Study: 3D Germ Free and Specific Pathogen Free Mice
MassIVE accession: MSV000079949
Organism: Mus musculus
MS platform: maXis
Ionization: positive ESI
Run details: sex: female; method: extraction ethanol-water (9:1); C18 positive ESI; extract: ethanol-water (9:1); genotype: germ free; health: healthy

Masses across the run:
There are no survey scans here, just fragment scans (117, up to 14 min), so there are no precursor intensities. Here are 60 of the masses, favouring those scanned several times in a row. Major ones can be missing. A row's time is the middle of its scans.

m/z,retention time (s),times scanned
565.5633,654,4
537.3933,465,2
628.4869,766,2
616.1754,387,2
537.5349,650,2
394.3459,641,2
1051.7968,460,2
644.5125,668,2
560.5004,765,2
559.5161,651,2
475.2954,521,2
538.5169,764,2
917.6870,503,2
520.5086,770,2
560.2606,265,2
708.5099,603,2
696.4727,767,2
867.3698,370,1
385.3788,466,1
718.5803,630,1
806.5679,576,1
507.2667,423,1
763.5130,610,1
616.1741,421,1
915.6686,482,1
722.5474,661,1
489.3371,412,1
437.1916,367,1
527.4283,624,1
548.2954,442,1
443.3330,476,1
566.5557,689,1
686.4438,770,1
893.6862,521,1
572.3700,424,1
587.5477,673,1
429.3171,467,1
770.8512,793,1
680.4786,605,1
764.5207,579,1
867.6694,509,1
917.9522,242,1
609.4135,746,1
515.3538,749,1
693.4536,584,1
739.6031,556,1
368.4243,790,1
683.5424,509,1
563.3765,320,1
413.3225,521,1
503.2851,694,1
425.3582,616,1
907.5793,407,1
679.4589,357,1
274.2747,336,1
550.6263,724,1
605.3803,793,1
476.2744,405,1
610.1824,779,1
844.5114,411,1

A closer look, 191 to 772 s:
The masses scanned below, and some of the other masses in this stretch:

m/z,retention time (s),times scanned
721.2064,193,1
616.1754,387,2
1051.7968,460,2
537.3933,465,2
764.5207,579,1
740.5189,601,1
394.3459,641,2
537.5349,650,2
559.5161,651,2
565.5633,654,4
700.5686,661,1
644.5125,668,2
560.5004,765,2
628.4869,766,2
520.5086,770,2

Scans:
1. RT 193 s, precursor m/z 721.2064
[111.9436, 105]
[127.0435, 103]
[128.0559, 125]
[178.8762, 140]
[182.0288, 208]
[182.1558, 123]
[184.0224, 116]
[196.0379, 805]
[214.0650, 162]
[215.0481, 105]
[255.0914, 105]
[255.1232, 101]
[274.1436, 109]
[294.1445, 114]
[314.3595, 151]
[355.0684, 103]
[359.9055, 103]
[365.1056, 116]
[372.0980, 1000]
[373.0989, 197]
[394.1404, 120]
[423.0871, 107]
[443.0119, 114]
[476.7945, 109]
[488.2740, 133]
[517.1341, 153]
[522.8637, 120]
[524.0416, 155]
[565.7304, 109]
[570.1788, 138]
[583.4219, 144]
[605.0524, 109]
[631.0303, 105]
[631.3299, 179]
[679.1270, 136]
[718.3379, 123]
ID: Ion formula C32H38N6NaO8S2+; adduct and structure open. Another ion of the same compound would help confirm this.
Annotated peaks:
- m/z 111.9436 C4S2+•
- m/z 294.1445 C14H20N3O4+
- m/z 524.0416 C23H19NNaO8S2+

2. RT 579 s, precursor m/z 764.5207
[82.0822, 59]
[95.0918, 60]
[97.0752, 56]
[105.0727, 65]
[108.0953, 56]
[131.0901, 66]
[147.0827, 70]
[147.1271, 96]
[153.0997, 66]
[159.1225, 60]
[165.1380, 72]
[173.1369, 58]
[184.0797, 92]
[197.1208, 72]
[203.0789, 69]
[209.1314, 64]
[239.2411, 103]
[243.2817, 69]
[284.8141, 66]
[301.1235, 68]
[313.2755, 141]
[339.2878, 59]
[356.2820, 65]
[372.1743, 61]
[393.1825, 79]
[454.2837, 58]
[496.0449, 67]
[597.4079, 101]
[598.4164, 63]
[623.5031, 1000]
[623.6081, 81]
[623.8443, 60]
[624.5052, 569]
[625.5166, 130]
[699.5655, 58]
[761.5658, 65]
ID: phosphatidylethanolamine; PE 38:6; C43H74NO8P; [M+H]+.
Annotated peaks:
- m/z 301.1235 C21H17O2+
- m/z 313.2755 C19H37O3+
- m/z 339.2878 C21H39O3+
- m/z 623.5031 C41H67O4+
- m/z 625.5166 C41H69O4+

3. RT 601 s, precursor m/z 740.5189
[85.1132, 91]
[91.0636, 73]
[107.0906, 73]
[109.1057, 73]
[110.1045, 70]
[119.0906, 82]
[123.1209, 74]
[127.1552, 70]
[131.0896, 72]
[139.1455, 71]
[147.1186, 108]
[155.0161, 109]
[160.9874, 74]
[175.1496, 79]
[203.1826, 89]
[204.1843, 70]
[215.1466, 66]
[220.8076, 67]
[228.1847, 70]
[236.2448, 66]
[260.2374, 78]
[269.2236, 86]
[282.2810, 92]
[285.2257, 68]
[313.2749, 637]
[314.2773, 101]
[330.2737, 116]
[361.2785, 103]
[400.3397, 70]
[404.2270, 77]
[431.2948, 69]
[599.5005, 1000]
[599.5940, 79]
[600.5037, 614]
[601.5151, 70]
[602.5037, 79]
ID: Lipid: PE 36:4 (C41H74NO8P, [M+H]+).
Annotated peaks:
- m/z 260.2374 C18H30N+
- m/z 313.2749 C19H37O3+
- m/z 361.2785 C26H35N+•
- m/z 400.3397 C23H46NO4+
- m/z 599.5005 C39H67O4+

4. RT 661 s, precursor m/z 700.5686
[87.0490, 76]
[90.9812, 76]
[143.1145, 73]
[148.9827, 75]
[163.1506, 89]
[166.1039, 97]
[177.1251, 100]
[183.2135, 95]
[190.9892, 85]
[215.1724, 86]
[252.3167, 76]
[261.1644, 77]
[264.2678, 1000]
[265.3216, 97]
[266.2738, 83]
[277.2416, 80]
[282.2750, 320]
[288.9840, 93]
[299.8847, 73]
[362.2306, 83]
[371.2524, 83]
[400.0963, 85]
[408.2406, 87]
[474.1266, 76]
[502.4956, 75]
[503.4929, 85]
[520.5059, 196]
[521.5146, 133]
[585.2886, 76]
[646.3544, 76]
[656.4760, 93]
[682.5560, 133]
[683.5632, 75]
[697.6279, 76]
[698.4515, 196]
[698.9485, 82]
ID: Lipid: HexCer 18:1;O2/16:0 (C40H77NO8, [M+H]+).
Annotated peaks:
- m/z 261.1644 C20H21+
- m/z 264.2678 C18H34N+
- m/z 502.4956 C34H64NO+
- m/z 520.5059 C34H66NO2+

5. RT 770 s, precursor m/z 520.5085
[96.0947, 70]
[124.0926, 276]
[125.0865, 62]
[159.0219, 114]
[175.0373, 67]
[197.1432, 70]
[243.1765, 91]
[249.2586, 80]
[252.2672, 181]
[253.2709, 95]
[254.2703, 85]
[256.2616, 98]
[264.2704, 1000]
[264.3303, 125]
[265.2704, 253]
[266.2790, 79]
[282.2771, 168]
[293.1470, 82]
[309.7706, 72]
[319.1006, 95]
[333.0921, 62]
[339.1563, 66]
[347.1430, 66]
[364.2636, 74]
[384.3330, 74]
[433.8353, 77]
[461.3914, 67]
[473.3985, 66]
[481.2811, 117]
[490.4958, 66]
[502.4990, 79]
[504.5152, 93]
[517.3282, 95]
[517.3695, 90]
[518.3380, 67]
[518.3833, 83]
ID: Lipid: Cer 18:1;O2/16:0 (C34H67NO3, [M+H-H2O]+).
Annotated peaks:
- m/z 249.2586 C18H33+
- m/z 252.2672 C17H34N+
- m/z 490.4958 C33H64NO+
- m/z 502.4990 C34H64NO+

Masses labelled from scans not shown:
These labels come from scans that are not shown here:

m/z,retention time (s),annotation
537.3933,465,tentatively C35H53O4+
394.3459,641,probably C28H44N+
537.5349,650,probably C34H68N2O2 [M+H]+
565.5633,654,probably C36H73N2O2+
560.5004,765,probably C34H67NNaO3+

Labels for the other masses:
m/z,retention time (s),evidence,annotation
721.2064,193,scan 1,probably C32H38N6NaO8S2+
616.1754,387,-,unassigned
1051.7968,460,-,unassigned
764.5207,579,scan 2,"PE 38:6, C43H74NO8P [M+H]+"
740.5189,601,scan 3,"PE 36:4, C41H74NO8P [M+H]+"
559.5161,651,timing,probably [M+Na]+ of the molecule that gives 537.5349 (C34H68N2O2)
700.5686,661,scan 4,"HexCer 18:1;O2/16:0, C40H77NO8 [M+H]+"
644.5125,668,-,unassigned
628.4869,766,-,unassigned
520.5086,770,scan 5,"Cer 18:1;O2/16:0, C34H67NO3 [M+H-H2O]+"

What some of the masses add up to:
- At 650 s, 2 masses probably come from one molecule, C34H68N2O2: 537.5349 [M+H]+ and 559.5161 [M+Na]+.